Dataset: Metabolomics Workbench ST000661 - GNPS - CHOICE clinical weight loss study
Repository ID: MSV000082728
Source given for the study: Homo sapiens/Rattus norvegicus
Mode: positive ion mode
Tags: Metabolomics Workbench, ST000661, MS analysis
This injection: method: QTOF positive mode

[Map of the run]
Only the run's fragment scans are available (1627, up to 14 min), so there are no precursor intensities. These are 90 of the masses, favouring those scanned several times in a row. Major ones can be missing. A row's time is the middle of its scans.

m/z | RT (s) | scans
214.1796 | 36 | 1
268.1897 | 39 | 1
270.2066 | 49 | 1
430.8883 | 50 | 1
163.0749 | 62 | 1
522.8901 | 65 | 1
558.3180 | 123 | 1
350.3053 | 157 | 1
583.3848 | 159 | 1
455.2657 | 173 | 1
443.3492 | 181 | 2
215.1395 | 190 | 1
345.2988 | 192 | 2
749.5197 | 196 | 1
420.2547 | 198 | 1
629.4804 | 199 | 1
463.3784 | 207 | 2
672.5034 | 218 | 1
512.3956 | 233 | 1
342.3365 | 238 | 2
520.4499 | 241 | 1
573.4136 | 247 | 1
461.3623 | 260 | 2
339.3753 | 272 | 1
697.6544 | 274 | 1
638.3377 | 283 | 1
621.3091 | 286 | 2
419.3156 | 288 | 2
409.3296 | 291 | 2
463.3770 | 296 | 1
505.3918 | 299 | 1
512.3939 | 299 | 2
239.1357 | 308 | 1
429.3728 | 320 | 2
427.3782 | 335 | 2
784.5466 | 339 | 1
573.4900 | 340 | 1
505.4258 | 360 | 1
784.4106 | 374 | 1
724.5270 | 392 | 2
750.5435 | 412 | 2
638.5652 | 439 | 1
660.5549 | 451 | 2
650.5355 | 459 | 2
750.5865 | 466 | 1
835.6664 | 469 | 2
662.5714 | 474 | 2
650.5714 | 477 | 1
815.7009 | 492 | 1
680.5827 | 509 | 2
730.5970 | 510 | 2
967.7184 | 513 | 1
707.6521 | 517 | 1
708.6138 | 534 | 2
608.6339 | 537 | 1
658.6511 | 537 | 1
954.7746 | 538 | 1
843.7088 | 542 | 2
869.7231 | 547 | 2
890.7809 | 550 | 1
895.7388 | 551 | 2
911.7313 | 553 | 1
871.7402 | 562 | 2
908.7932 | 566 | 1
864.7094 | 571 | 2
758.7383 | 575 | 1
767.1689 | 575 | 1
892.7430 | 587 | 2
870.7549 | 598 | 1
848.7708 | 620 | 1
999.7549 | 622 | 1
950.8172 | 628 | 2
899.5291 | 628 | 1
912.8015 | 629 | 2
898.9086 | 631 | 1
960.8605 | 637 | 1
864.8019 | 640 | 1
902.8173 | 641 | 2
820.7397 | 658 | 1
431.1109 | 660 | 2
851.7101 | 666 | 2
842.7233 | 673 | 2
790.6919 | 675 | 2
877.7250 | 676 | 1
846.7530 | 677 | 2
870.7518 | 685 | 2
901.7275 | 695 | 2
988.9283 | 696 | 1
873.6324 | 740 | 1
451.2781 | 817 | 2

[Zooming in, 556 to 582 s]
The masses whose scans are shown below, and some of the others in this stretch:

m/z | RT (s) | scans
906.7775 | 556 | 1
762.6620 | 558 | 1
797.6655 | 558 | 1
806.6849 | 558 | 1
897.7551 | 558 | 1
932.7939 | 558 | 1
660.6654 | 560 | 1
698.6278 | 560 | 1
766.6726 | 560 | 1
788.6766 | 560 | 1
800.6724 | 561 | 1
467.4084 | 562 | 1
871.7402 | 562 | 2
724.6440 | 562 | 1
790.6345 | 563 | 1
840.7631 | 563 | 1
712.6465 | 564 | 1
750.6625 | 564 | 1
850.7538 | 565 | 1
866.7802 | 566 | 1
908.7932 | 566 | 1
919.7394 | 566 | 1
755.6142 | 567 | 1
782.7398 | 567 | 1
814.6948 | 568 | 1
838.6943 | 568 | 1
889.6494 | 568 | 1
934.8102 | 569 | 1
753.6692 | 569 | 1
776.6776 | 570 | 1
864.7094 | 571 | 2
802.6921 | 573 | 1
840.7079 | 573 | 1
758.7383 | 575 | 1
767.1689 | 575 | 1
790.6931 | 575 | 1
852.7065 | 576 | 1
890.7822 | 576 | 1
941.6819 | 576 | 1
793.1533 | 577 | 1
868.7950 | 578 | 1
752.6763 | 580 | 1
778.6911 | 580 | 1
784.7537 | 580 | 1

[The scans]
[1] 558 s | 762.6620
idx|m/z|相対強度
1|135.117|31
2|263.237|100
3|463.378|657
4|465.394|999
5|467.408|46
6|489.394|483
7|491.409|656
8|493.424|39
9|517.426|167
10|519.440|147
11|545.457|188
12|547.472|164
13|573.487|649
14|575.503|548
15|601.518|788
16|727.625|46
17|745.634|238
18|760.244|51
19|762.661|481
[M+NH4]+ of TG 44:3, C47H84O6 (rule-based lipid annotation).
Peaks: 263.237 C18H31O+; 463.378 C29H51O4+; 465.394 C29H53O4+; 467.408 C29H55O4+; 489.394 C31H53O4+; 491.409 C31H55O4+; 517.426 C33H57O4+; 519.440 C33H59O4+; 545.457 C35H61O4+; 547.472 C35H63O4+; 573.487 C37H65O4+; 575.503 C37H67O4+; 601.518 C39H69O4+; 727.625 C47H83O5+ (loss of H2O + NH3); 745.634 C47H85O6+ (loss of NH3); 762.661 precursor

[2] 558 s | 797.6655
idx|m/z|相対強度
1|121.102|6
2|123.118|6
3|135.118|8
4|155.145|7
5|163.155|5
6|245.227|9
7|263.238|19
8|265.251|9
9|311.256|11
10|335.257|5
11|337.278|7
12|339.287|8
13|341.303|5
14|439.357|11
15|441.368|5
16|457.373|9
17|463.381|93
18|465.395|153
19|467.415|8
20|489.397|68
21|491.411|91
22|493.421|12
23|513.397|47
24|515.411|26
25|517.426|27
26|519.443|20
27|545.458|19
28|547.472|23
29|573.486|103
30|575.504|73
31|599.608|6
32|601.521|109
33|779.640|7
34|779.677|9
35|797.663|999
Likely formula C51H88O6 ([M+H]+, ion C51H89O6+). Likely class: Glycerolipids.
Peaks: 123.118 C9H15+; 135.118 C10H15+; 245.227 C18H29+; 263.238 C18H31O+; 439.357 C30H47O2+; 463.381 C29H51O4+; 465.395 C29H53O4+; 489.397 C31H53O4+; 491.411 C31H55O4+; 513.397 C33H53O4+; 515.411 C33H55O4+; 517.426 C33H57O4+; 519.443 C33H59O4+; 545.458 C35H61O4+; 547.472 C35H63O4+; 573.486 C37H65O4+; 575.504 C37H67O4+; 601.521 C39H69O4+; 797.663 precursor

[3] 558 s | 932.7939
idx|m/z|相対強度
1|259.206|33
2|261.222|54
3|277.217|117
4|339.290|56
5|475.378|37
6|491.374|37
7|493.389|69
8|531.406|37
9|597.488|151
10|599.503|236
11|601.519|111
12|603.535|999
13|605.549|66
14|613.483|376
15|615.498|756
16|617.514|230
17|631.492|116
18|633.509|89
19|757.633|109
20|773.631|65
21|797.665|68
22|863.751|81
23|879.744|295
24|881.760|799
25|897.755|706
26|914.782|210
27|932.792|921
The ion is C57H106NO8+. Likely class: Glycerolipids.
Peaks: 261.222 C18H29O+; 277.217 C18H29O2+; 339.290 C21H39O3+; 493.389 C30H53O5+; 599.503 C39H67O4+; 601.519 C39H69O4+; 603.535 C39H71O4+; 605.549 C39H73O4+; 615.498 C39H67O5+; 617.514 C39H69O5+; 631.492 C39H67O6+; 633.509 C39H69O6+; 757.633 C48H85O6+; 773.631 C48H85O7+; 879.744 C57H99O6+ (loss of 2 H2O + NH3); 897.755 C57H101O7+ (loss of H2O + NH3); 914.782 C57H104NO7+ (loss of H2O); 932.792 precursor

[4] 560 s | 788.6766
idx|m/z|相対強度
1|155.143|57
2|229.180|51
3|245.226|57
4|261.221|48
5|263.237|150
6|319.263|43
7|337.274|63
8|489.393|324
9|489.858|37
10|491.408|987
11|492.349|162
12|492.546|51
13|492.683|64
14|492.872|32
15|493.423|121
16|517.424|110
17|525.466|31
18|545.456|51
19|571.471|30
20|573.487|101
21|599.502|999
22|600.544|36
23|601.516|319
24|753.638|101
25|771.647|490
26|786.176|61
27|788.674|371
Level 3: TG 46:4 | C49H86O6 | [M+NH4]+.
Peaks: 155.143 C10H19O+; 229.180 C13H25O3+; 245.226 C18H29+; 261.221 C18H29O+; 263.237 C18H31O+; 319.263 C21H35O2+; 337.274 C21H37O3+; 489.393 C31H53O4+; 491.408 C31H55O4+; 493.423 C31H57O4+; 517.424 C33H57O4+; 545.456 C35H61O4+; 573.487 C37H65O4+; 599.502 C39H67O4+; 753.638 C49H85O5+ (loss of H2O + NH3); 771.647 C49H87O6+ (loss of NH3); 788.674 precursor

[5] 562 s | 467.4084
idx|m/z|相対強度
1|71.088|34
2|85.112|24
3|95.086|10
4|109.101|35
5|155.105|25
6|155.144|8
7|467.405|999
Small ions: 155.144 C10H19O+, 109.101 C8H13+, 95.086 C7H11+. Formula: undetermined. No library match.

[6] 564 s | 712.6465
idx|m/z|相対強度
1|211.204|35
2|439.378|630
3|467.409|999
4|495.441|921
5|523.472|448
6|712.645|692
[M+NH4]+ of TG 40:0, C43H82O6 (rule-based lipid annotation).
Peaks: 439.378 C27H51O4+; 467.409 C29H55O4+; 495.441 C31H59O4+; 523.472 C33H63O4+; 712.645 precursor

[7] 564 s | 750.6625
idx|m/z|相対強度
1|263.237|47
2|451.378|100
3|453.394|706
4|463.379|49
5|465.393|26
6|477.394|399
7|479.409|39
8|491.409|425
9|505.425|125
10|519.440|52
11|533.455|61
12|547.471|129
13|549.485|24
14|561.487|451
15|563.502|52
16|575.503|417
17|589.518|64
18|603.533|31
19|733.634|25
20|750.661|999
Lipid: TG 43:2 (C46H84O6, [M+NH4]+).
Peaks: 263.237 C18H31O+; 451.378 C28H51O4+; 453.394 C28H53O4+; 463.379 C29H51O4+; 477.394 C30H53O4+; 479.409 C30H55O4+; 491.409 C31H55O4+; 505.425 C32H57O4+; 519.440 C33H59O4+; 533.455 C34H61O4+; 547.471 C35H63O4+; 561.487 C36H65O4+; 563.502 C36H67O4+; 575.503 C37H67O4+; 589.518 C38H69O4+; 603.533 C39H71O4+; 750.661 precursor

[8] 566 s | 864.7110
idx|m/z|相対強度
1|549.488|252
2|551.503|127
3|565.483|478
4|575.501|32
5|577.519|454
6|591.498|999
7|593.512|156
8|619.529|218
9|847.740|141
Tentative composition C55H94NO6+.
Peaks: 549.488 C35H65O4+; 551.503 C35H67O4+; 565.483 C35H65O5+; 577.519 C37H69O4+; 591.498 C37H67O5+; 593.512 C37H69O5+; 619.529 C39H71O5+

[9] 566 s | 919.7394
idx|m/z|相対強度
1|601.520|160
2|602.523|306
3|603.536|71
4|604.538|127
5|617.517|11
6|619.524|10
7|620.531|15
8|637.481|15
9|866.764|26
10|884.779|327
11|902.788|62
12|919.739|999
The ion is C57H100NaO7+. Likely class: Glycerolipids. This ion alone may not settle the call.

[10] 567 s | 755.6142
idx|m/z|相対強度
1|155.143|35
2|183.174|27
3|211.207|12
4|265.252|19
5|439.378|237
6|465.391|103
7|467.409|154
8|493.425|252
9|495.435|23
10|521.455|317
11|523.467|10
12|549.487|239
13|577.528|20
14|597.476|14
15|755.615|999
Elutes with scan 7, and together they fit one molecule, C46H84O6, as [M+NH4]+ there and [M+Na]+ here. The ion is then C46H84NaO6+.
Peaks: 155.143 C10H19O+; 183.174 C12H23O+; 465.391 C27H54NaO4+; 755.615 precursor

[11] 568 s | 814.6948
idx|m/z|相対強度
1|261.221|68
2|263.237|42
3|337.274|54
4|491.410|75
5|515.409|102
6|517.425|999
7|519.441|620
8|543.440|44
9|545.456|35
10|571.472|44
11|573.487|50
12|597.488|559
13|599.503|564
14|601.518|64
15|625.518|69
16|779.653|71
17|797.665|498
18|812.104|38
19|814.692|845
Level 3: TG 48:5 | C51H88O6 | [M+NH4]+.
Peaks: 261.221 C18H29O+; 263.237 C18H31O+; 337.274 C21H37O3+; 491.410 C31H55O4+; 515.409 C33H55O4+; 517.425 C33H57O4+; 519.441 C33H59O4+; 543.440 C35H59O4+; 571.472 C37H63O4+; 573.487 C37H65O4+; 597.488 C39H65O4+; 599.503 C39H67O4+; 601.518 C39H69O4+; 625.518 C41H69O4+; 779.653 C51H87O5+ (loss of H2O + NH3); 797.665 C51H89O6+ (loss of NH3); 814.692 precursor

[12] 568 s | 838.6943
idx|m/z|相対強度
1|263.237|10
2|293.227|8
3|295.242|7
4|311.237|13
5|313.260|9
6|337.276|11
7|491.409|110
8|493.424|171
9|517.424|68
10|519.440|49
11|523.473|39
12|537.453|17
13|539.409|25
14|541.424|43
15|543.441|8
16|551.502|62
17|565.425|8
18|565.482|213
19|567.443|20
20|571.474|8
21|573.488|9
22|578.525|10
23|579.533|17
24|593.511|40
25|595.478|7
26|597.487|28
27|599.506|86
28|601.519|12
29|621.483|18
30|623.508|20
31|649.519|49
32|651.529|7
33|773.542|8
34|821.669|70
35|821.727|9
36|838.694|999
triacylglycerol; TG 50:7; C53H88O6; [M+NH4]+.
Peaks: 263.237 C18H31O+; 311.237 C22H31O+; 491.409 C31H55O4+; 493.424 C31H57O4+; 517.424 C33H57O4+; 519.440 C33H59O4+; 523.473 C33H63O4+; 537.453 C33H61O5+; 539.409 C35H55O4+; 541.424 C35H57O4+; 551.502 C35H67O4+; 565.482 C35H65O5+; 567.443 C37H59O4+; 573.488 C37H65O4+; 579.533 C37H71O4+; 593.511 C37H69O5+; 597.487 C39H65O4+; 599.506 C39H67O4+; 601.519 C39H69O4+; 623.508 C41H67O4+; 649.519 C43H69O4+; 821.669 C53H89O6+ (loss of NH3); 838.694 precursor

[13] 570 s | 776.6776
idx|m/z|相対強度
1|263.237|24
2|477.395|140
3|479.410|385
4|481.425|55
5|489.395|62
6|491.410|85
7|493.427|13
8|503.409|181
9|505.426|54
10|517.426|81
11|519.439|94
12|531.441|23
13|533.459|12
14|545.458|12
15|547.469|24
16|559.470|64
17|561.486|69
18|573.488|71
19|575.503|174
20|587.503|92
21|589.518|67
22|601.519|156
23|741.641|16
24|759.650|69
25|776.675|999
triacylglycerol; TG 45:3; C48H86O6; [M+NH4]+.
Peaks: 263.237 C18H31O+; 477.395 C30H53O4+; 479.410 C30H55O4+; 481.425 C30H57O4+; 489.395 C31H53O4+; 491.410 C31H55O4+; 503.409 C32H55O4+; 505.426 C32H57O4+; 517.426 C33H57O4+; 519.439 C33H59O4+; 531.441 C34H59O4+; 547.469 C35H63O4+; 559.470 C36H63O4+; 561.486 C36H65O4+; 573.488 C37H65O4+; 575.503 C37H67O4+; 587.503 C38H67O4+; 589.518 C38H69O4+; 601.519 C39H69O4+; 741.641 C48H85O5+ (loss of H2O + NH3); 759.650 C48H87O6+ (loss of NH3); 776.675 precursor

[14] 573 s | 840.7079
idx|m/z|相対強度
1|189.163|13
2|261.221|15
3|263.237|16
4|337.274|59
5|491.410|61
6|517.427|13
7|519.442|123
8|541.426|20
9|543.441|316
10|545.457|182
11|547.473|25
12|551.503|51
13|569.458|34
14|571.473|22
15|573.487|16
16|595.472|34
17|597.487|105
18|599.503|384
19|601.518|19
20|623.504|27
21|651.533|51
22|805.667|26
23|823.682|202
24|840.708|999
Level 3: TG 50:6 | C53H90O6 | [M+NH4]+.
Peaks: 263.237 C18H31O+; 337.274 C21H37O3+; 491.410 C31H55O4+; 519.442 C33H59O4+; 541.426 C35H57O4+; 543.441 C35H59O4+; 545.457 C35H61O4+; 547.473 C35H63O4+; 551.503 C35H67O4+; 569.458 C37H61O4+; 571.473 C37H63O4+; 573.487 C37H65O4+; 595.472 C39H63O4+; 597.487 C39H65O4+; 599.503 C39H67O4+; 601.518 C39H69O4+; 623.504 C41H67O4+; 651.533 C43H71O4+; 805.667 C53H89O5+ (loss of H2O + NH3); 823.682 C53H91O6+ (loss of NH3); 840.708 precursor

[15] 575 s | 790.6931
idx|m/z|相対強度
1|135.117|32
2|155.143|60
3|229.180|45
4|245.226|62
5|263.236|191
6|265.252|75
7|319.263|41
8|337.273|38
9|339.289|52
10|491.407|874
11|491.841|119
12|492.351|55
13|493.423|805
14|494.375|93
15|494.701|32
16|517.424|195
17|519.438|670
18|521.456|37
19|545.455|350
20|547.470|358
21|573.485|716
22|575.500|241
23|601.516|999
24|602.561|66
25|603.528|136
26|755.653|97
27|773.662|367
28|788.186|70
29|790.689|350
Level 3: TG 46:3 | C49H88O6 | [M+NH4]+.
Peaks: 155.143 C10H19O+; 229.180 C13H25O3+; 245.226 C18H29+; 263.236 C18H31O+; 265.252 C18H33O+; 319.263 C21H35O2+; 339.289 C21H39O3+; 491.407 C31H55O4+; 493.423 C31H57O4+; 517.424 C33H57O4+; 545.455 C35H61O4+; 547.470 C35H63O4+; 573.485 C37H65O4+; 601.516 C39H69O4+; 755.653 C49H87O5+ (loss of H2O + NH3); 773.662 C49H89O6+ (loss of NH3); 790.689 precursor

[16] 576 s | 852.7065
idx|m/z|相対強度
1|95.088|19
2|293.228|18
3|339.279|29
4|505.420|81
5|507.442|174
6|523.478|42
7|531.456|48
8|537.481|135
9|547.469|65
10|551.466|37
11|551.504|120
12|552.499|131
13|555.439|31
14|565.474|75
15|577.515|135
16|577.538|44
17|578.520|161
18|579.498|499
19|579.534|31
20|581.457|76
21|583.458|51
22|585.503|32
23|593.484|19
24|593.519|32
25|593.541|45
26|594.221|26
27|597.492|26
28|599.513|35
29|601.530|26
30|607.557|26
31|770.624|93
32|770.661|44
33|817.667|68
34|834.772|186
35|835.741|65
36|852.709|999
Tentative composition C54H94NO6+. Likely class: Glycerolipids.
Peaks: 507.442 C32H59O4+; 531.456 C38H59O+; 551.466 C34H63O5+; 551.504 C35H67O4+; 552.499 C34H66NO4+; 555.439 C36H59O4+; 565.474 C34H63NO5+•; 577.538 C41H69O+; 579.498 C36H67O5+; 579.534 C37H71O4+; 581.457 C38H61O4+; 583.458 C37H61NO4+•; 597.492 C39H65O4+; 770.624 C52H82O4+•; 817.667 C54H89O5+ (loss of H2O + NH3); 852.709 precursor

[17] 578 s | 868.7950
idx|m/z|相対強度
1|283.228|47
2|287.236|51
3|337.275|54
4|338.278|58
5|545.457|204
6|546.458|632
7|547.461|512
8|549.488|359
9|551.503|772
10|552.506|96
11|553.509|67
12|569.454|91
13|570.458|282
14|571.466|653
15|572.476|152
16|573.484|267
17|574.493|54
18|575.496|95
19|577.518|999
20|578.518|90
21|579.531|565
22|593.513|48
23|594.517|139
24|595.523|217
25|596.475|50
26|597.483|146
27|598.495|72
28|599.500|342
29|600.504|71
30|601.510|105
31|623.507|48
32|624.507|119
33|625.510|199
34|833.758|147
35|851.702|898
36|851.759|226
Tentative composition C53H106NO7+. The call may need more than this one scan.

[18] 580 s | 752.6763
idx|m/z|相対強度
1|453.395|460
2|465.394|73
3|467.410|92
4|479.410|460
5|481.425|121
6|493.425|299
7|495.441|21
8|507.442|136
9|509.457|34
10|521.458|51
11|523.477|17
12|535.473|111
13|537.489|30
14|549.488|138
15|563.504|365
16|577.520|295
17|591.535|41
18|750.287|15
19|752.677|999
Lipid: TG 43:1 (C46H86O6, [M+NH4]+).
Peaks: 453.395 C28H53O4+; 465.394 C29H53O4+; 467.410 C29H55O4+; 479.410 C30H55O4+; 481.425 C30H57O4+; 493.425 C31H57O4+; 495.441 C31H59O4+; 507.442 C32H59O4+; 509.457 C32H61O4+; 521.458 C33H61O4+; 535.473 C34H63O4+; 537.489 C34H65O4+; 549.488 C35H65O4+; 563.504 C36H67O4+; 577.520 C37H69O4+; 591.535 C38H71O4+; 752.677 precursor

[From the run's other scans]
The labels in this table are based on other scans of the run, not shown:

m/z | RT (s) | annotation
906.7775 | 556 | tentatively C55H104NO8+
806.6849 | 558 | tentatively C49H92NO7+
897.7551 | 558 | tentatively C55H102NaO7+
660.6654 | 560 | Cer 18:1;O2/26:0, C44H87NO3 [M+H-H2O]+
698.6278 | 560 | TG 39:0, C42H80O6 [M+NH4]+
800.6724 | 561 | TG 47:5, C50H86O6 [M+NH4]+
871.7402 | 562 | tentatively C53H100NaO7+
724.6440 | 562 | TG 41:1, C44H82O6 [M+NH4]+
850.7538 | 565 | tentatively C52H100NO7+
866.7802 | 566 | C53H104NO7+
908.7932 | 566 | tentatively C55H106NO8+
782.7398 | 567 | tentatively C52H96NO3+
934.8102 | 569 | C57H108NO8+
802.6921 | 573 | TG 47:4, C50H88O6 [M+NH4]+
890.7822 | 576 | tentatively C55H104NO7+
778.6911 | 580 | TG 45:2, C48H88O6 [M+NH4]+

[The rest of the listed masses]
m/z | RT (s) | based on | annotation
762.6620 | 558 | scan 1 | TG 44:3, C47H84O6 [M+NH4]+
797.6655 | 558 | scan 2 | probably C51H88O6 [M+H]+
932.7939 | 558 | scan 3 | C57H106NO8+
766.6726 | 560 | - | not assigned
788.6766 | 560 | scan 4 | TG 46:4, C49H86O6 [M+NH4]+
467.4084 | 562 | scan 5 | not assigned
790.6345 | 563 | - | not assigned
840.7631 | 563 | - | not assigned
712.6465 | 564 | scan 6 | TG 40:0, C43H82O6 [M+NH4]+
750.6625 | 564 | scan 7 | TG 43:2, C46H84O6 [M+NH4]+
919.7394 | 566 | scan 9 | probably C57H100NaO7+
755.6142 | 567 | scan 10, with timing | probably [M+Na]+ of the molecule that gives 750.6625 (TG 43:2)
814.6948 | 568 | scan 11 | TG 48:5, C51H88O6 [M+NH4]+
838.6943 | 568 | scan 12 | TG 50:7, C53H88O6 [M+NH4]+
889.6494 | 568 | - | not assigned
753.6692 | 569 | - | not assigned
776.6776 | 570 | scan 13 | TG 45:3, C48H86O6 [M+NH4]+
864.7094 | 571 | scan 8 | tentatively C55H94NO6+
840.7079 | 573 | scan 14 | TG 50:6, C53H90O6 [M+NH4]+
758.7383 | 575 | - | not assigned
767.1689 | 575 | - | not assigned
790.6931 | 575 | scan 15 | TG 46:3, C49H88O6 [M+NH4]+
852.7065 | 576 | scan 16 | tentatively C54H94NO6+
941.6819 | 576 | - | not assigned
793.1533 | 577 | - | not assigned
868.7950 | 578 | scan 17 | tentatively C53H106NO7+
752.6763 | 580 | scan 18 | TG 43:1, C46H86O6 [M+NH4]+
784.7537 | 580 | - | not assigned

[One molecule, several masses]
- At 564 s, 2 masses probably come from one molecule, TG 43:2 (C46H84O6): 750.6625 [M+NH4]+ and 755.6142 [M+Na]+.